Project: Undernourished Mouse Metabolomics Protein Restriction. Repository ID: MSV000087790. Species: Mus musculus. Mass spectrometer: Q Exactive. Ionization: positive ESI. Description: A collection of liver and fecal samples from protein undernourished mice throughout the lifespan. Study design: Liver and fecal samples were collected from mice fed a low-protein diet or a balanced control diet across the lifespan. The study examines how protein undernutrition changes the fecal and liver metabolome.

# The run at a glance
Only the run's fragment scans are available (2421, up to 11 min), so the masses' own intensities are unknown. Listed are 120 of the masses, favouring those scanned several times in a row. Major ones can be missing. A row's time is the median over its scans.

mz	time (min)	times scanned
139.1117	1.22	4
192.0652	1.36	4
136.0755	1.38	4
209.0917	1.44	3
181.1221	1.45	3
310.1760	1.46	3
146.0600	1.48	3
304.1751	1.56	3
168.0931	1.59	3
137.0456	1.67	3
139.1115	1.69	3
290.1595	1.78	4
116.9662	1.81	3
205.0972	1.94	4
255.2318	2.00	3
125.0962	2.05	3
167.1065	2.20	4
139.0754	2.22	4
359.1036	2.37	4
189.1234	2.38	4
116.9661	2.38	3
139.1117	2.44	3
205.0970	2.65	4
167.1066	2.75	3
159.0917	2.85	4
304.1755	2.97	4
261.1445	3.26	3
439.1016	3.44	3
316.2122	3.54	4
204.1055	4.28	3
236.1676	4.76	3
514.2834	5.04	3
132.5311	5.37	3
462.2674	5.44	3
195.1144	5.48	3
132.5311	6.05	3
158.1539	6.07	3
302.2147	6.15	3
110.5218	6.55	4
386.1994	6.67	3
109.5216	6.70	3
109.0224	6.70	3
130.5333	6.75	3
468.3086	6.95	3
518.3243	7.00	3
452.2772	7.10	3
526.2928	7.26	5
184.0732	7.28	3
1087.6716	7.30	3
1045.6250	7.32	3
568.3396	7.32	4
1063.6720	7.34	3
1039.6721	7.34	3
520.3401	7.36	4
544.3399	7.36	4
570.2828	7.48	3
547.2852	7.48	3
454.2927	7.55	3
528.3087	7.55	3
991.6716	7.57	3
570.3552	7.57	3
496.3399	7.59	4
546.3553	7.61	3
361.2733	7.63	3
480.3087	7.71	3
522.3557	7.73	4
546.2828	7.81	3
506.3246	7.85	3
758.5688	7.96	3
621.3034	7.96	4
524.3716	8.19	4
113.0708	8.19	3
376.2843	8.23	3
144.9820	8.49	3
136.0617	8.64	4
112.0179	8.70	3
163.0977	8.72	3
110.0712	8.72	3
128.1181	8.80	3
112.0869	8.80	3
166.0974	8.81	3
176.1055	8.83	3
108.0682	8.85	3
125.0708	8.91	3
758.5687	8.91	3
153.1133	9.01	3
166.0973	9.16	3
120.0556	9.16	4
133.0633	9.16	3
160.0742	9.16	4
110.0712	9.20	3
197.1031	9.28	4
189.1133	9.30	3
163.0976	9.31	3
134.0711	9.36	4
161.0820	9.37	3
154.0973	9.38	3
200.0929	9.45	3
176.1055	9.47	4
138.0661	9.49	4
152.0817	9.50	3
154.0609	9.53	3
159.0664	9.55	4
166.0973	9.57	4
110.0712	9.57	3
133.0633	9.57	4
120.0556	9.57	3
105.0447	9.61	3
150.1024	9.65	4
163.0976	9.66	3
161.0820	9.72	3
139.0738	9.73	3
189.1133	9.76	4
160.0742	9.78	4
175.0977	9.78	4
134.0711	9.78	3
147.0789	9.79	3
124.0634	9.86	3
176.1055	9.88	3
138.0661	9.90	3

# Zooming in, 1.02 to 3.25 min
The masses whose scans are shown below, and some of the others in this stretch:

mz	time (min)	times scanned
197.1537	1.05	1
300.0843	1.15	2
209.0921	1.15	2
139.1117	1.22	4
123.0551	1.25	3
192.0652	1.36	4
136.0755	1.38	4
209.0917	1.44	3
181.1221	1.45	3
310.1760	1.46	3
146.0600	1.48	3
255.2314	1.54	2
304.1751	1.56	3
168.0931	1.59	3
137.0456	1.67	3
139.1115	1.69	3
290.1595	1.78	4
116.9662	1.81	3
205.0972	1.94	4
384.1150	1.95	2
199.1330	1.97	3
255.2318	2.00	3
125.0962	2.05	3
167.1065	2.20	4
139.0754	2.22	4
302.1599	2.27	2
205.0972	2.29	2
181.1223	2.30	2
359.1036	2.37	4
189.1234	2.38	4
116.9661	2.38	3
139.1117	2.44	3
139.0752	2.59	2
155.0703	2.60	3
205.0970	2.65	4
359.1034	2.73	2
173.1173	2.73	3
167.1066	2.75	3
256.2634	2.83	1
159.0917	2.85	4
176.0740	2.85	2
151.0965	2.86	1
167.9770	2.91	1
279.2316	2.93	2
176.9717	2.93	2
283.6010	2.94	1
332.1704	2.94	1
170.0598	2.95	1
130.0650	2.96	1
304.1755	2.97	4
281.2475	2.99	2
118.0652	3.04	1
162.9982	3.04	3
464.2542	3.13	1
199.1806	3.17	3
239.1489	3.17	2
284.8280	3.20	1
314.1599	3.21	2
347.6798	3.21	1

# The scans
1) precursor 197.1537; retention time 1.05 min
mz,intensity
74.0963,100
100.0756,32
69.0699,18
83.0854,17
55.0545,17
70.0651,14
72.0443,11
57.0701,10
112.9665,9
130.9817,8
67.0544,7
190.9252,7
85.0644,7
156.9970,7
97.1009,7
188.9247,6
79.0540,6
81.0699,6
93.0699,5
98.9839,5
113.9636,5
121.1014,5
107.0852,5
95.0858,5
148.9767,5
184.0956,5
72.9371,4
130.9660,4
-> Low-mass fragments fit 121.1014 C9H13+, 107.0852 C8H11+, 97.1009 C7H13+, 95.0858 C7H11+, 93.0699 C7H9+, 85.0644 C5H9O+, 83.0854 C6H11+, 81.0699 C6H9+, 79.0540 C6H7+, 74.0963 C4H12N+, 69.0699 C5H9+, 67.0544 C5H7+, 57.0701 C4H9+, 55.0545 C4H7+. No confident formula. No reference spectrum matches.

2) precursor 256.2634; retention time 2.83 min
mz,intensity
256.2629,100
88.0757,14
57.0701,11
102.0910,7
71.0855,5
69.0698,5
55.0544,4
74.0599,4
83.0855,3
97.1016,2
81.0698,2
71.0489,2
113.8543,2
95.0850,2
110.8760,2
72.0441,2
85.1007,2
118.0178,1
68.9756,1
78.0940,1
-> Likely Palmitamide, CCCCCCCCCCCCCCCC(N)=O or a close isomer (C16H33NO, [M+H]+). Class: Fatty Acyls.
Peak formulas, by exact mass:
55.0544: C4H7+
57.0701: C4H9+ (loss of C12H25NO)
69.0698: C5H9+ (loss of C11H25NO)
71.0489: C4H7O+ (loss of C12H27N)
71.0855: C5H11+ (loss of C11H23NO)
72.0441: C3H6NO+ (loss of C13H28)
74.0599: C3H8NO+ (loss of C13H26)
81.0698: C6H9+
83.0855: C6H11+ (loss of C10H23NO)
85.1007: C6H13+ (loss of C10H21NO)
88.0757: C4H10NO+ (loss of C12H24)
95.0850: C7H11+
97.1016: C7H13+ (loss of C9H21NO)
102.0910: C5H12NO+ (loss of C11H22)
256.2629: C16H34NO+ (precursor)

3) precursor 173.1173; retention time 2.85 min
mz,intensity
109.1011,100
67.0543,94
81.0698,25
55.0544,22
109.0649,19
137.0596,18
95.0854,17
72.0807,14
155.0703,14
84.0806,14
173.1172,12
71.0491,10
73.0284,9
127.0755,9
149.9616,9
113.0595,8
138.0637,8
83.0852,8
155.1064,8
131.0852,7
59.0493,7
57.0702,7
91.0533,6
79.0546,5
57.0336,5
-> Mass differences fit CH2O2 + H2O to 109.1011. Low-mass fragments fit 155.1064 C9H15O2+, 127.0755 C7H11O2+, 113.0595 C6H9O2+, 109.1011 C8H13+, 95.0854 C7H11+, 83.0852 C6H11+, 81.0698 C6H9+, 73.0284 C3H5O2+, 71.0491 C4H7O+, 67.0543 C5H7+, 59.0493 C3H7O+, 57.0702 C4H9+, 55.0544 C4H7+. No confident formula. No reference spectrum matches.

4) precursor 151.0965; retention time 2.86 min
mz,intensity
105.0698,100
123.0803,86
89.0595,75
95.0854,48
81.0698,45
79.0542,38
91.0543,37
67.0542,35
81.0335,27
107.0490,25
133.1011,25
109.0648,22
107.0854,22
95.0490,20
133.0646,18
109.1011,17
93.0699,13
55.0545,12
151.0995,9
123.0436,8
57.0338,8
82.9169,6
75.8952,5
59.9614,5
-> Ion formula C6H15O4+; adduct and structure open. Much of the strong signal is not assigned to this ion.

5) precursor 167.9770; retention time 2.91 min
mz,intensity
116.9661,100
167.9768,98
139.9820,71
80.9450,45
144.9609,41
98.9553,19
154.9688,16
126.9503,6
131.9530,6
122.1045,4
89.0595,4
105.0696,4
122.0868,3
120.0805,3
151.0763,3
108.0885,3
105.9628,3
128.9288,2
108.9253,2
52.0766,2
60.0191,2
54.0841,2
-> Likely inorganic or metal-containing ion.

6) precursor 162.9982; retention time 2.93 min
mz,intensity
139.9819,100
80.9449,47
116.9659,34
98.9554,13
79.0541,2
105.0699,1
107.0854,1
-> Likely inorganic or metal-containing ion.

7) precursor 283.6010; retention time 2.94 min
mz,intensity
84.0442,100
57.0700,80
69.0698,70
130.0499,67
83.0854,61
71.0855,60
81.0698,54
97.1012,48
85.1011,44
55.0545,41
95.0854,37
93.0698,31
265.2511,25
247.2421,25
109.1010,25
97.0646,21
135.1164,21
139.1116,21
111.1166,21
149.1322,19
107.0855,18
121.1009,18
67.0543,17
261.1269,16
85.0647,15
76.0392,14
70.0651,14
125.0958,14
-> Low-mass fragments fit 83.0854 C6H11+, 81.0698 C6H9+, 76.0392 C2H6NO2+, 71.0855 C5H11+, 70.0651 C4H8N+, 69.0698 C5H9+, 67.0543 C5H7+, 57.0700 C4H9+, 55.0545 C4H7+. No confident formula. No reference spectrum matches.

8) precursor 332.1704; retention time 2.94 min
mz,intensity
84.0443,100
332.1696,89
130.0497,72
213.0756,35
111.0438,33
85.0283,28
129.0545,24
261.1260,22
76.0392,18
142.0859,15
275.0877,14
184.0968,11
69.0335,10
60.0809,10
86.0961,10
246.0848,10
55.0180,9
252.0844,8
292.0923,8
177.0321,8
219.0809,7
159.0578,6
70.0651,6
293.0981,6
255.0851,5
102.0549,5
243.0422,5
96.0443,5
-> Tentative composition C15H26NO7+. Another ion of the same compound would help confirm this.
Peak formulas, by exact mass:
55.0180: C3H3O+
60.0809: C3H10N+
69.0335: C4H5O+
70.0651: C4H8N+
76.0392: C2H6NO2+
84.0443: C4H6NO+
85.0283: C4H5O2+
86.0961: C5H12N+
96.0443: C5H6NO+
102.0549: C4H8NO2+
111.0438: C6H7O2+
129.0545: C6H9O3+
130.0497: C5H8NO3+
142.0859: C7H12NO2+ (loss of C8H14O5)
184.0968: C9H14NO3+ (loss of C6H12O4)
213.0756: C10H13O5+ (loss of C5H13NO2)
255.0851: C12H15O6+
332.1696: C15H26NO7+ (precursor)

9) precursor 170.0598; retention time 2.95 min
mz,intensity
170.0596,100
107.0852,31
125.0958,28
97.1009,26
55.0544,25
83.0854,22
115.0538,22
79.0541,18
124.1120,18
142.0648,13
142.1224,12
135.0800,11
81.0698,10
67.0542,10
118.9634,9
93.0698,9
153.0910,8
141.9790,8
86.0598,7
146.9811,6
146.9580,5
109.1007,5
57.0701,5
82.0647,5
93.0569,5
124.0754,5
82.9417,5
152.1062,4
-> Ion formula C11H8NO+; adduct and structure open. This scan alone may not settle the call.

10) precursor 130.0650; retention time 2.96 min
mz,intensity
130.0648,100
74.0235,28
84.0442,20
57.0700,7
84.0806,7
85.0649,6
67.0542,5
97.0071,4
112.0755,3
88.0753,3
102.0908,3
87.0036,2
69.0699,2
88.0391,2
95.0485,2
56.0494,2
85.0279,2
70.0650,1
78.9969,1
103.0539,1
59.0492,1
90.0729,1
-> Tentative composition C9H8N+. May be an in-source fragment.

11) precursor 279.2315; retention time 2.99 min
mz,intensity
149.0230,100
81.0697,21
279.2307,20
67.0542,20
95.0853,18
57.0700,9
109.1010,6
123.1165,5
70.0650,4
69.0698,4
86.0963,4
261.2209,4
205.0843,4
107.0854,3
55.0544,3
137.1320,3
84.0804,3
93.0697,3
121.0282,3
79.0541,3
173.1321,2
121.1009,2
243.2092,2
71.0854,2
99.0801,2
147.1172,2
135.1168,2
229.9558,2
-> Ion formula C18H31O2+; adduct and structure open. Much of the strong signal is not assigned to this ion.

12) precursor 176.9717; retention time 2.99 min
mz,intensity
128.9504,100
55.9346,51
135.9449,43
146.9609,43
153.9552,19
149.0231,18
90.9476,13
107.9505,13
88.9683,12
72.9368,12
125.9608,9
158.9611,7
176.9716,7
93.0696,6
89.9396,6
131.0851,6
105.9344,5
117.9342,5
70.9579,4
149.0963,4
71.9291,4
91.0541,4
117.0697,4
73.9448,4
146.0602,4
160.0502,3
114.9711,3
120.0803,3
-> Likely inorganic or metal-containing ion.

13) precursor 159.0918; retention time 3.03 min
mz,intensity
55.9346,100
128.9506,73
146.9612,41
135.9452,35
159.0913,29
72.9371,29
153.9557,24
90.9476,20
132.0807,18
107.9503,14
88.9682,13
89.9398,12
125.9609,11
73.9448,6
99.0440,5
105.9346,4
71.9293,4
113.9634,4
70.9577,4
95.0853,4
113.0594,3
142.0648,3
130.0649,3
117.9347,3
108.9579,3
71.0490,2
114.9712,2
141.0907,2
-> Likely inorganic or metal-containing ion.

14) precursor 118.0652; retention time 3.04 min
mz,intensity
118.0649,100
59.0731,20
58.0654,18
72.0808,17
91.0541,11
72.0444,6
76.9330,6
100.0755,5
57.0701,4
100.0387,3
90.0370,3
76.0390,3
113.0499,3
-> Ion formula C8H8N+; adduct and structure open.

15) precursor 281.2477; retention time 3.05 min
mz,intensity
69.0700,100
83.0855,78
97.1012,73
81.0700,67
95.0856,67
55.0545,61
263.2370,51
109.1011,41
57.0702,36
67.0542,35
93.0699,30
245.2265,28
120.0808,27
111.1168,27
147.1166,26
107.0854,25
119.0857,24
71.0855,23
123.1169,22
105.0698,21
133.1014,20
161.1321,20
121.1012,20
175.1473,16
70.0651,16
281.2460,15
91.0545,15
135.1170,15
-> Mass differences fit H2O to 263.2370, 2 H2O to 245.2265. Low-mass fragments fit 135.1170 C10H15+, 123.1169 C9H15+, 121.1012 C9H13+, 111.1168 C8H15+, 109.1011 C8H13+, 107.0854 C8H11+, 97.1012 C7H13+, 95.0856 C7H11+, 93.0699 C7H9+, 83.0855 C6H11+, 81.0700 C6H9+, 71.0855 C5H11+, 70.0651 C4H8N+, 69.0700 C5H9+, 67.0542 C5H7+, 57.0702 C4H9+, 55.0545 C4H7+. No confident formula. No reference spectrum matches.

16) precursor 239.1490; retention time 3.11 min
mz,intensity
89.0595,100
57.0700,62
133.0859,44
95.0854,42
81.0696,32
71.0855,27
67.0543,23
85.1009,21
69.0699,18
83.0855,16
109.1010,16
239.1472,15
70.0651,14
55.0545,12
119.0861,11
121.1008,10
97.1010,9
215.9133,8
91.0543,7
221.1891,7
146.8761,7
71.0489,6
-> Low-mass fragments fit 133.0859 C6H13O3+, 89.0595 C4H9O2+, 85.1009 C6H13+, 71.0855 C5H11+, 70.0651 C4H8N+, 57.0700 C4H9+. No confident formula. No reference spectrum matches.

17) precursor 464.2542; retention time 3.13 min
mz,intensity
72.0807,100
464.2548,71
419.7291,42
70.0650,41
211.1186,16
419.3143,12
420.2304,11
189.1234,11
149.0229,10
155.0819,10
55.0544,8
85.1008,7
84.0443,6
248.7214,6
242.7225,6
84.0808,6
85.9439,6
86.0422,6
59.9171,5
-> Low-mass fragments fit 85.1008 C6H13+, 84.0808 C5H10N+, 84.0443 C4H6NO+, 72.0807 C4H10N+, 70.0650 C4H8N+, 55.0544 C4H7+. No confident formula. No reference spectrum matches.

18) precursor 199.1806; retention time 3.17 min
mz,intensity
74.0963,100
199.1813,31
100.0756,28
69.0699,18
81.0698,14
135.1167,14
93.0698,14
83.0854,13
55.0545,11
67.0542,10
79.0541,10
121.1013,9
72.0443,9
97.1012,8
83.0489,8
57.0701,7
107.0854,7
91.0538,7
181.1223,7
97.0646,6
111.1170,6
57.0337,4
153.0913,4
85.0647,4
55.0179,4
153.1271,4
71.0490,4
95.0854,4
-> Likely formula C11H22N2O ([M+H]+, ion C11H23N2O+). This scan alone may not settle the call.
Peak formulas, by exact mass:
55.0545: C4H7+ (loss of C7H16N2O)
57.0337: C3H5O+ (loss of C8H18N2)
57.0701: C4H9+ (loss of C7H14N2O)
67.0542: C5H7+ (loss of C6H16N2O)
69.0699: C5H9+ (loss of C6H14N2O)
72.0443: C3H6NO+ (loss of C8H17N)
74.0963: C4H12N+ (loss of C7H11NO)
79.0541: C6H7+
81.0698: C6H9+ (loss of C5H14N2O)
83.0489: C5H7O+ (loss of C6H16N2)
83.0854: C6H11+ (loss of C5H12N2O)
91.0538: C7H7+
93.0698: C7H9+
97.0646: C6H9O+ (loss of C5H14N2)
97.1012: C7H13+ (loss of C4H10N2O)
100.0756: C5H10NO+ (loss of C6H13N)
107.0854: C8H11+
111.1170: C8H15+ (loss of C3H8N2O)
121.1013: C9H13+
135.1167: C10H15+
199.1813: C11H23N2O+ (precursor)
Possible structures for C11H22N2O [M+H]+ (probability):
3-cyclohexyl-1,1-diethylurea, CCN(CC)C(=O)NC1CCCCC1 0.11
3-(cyclopentylmethyl)-1,1-diethylurea, CCN(CC)C(=O)NCC1CCCC1 0.03
other 0.86

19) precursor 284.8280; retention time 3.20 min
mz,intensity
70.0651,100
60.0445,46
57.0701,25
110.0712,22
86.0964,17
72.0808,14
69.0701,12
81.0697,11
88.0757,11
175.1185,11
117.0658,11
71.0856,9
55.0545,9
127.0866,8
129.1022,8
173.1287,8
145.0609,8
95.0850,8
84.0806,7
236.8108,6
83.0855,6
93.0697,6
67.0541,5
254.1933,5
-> Low-mass fragments fit 84.0806 C5H10N+, 83.0855 C6H11+, 81.0697 C6H9+, 72.0808 C4H10N+, 71.0856 C5H11+, 70.0651 C4H8N+, 69.0701 C5H9+, 60.0445 C2H6NO+, 57.0701 C4H9+, 55.0545 C4H7+. No confident formula. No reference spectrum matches.

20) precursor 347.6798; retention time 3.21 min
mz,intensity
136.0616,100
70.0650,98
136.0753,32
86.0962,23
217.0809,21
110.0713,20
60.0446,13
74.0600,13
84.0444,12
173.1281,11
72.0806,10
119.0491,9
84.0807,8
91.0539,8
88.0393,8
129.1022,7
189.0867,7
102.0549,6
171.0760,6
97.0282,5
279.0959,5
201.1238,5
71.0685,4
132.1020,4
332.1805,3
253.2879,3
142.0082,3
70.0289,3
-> Low-mass fragments fit 136.0753 C8H10NO+, 136.0616 C5H6N5+, 129.1022 C6H13N2O+, 110.0713 C5H8N3+, 102.0549 C4H8NO2+, 97.0282 C5H5O2+, 91.0539 C7H7+, 88.0393 C3H6NO2+, 86.0962 C5H12N+, 84.0807 C5H10N+, 84.0444 C4H6NO+, 74.0600 C3H8NO+, 72.0806 C4H10N+, 70.0650 C4H8N+, 60.0446 C2H6NO+. No confident formula. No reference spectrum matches.

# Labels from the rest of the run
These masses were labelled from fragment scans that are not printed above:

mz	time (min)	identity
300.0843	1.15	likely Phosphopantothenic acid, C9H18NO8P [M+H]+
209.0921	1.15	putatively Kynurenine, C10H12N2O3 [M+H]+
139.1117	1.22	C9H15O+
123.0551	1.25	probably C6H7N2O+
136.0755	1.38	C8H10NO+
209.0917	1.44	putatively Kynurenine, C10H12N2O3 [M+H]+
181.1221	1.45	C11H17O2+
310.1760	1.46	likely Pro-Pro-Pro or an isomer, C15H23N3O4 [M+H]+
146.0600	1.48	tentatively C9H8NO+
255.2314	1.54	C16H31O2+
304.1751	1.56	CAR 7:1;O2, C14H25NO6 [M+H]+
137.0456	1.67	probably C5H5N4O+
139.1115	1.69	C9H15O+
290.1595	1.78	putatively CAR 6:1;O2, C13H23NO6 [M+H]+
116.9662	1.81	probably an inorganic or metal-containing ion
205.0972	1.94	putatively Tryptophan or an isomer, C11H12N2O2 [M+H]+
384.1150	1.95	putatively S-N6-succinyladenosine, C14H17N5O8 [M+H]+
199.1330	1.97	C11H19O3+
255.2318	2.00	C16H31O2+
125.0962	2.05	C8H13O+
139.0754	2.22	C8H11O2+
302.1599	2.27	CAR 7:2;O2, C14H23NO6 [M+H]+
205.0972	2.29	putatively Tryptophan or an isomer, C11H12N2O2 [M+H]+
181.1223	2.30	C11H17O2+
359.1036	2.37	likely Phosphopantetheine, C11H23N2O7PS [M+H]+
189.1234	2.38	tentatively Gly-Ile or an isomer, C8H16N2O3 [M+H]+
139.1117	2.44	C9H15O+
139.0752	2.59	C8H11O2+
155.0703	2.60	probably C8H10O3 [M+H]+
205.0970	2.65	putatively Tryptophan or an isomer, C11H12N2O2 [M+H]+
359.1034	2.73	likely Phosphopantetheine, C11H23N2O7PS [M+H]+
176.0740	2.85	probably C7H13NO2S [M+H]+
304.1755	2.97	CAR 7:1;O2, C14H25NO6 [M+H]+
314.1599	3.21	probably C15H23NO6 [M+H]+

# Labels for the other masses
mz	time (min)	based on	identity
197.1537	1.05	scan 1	unassigned
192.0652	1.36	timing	probably [M+H-NH3]+ of the molecule that gives 209.0917 (putatively Kynurenine)
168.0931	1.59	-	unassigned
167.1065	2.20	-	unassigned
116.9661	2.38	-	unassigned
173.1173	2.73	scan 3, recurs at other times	unassigned (perhaps background, or a peak's tail)
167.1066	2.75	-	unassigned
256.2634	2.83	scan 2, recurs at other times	likely Palmitamide or an isomer, C16H33NO [M+H]+, usually a lab contaminant (perhaps background, or a peak's tail)
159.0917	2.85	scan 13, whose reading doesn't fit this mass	unassigned
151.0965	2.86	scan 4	probably C6H15O4+ (the spectrum may be mixed)
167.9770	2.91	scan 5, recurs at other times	probably an inorganic or metal-containing ion (perhaps background, or a peak's tail)
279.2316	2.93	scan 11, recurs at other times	probably C18H31O2+ (the spectrum may be mixed) (perhaps background, or a peak's tail)
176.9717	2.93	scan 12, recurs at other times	probably an inorganic or metal-containing ion (perhaps background, or a peak's tail)
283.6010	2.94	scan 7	unassigned
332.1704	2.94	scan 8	tentatively C15H26NO7+
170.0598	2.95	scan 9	probably C11H8NO+
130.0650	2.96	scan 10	tentatively C9H8N+
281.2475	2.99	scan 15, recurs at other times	unassigned (perhaps background, or a peak's tail)
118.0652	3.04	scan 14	probably C8H8N+
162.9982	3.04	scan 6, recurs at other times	probably an inorganic or metal-containing ion (perhaps background, or a peak's tail)
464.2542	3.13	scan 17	unassigned
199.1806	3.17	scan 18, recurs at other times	probably C11H22N2O [M+H]+ (perhaps background, or a peak's tail)
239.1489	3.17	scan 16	unassigned
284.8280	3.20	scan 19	unassigned
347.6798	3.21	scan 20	unassigned

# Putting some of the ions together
- At 1.44 min, 2 masses probably come from one molecule, putatively Kynurenine (C10H12N2O3): 209.0917 [M+H]+ and 192.0652 [M+H-NH3]+.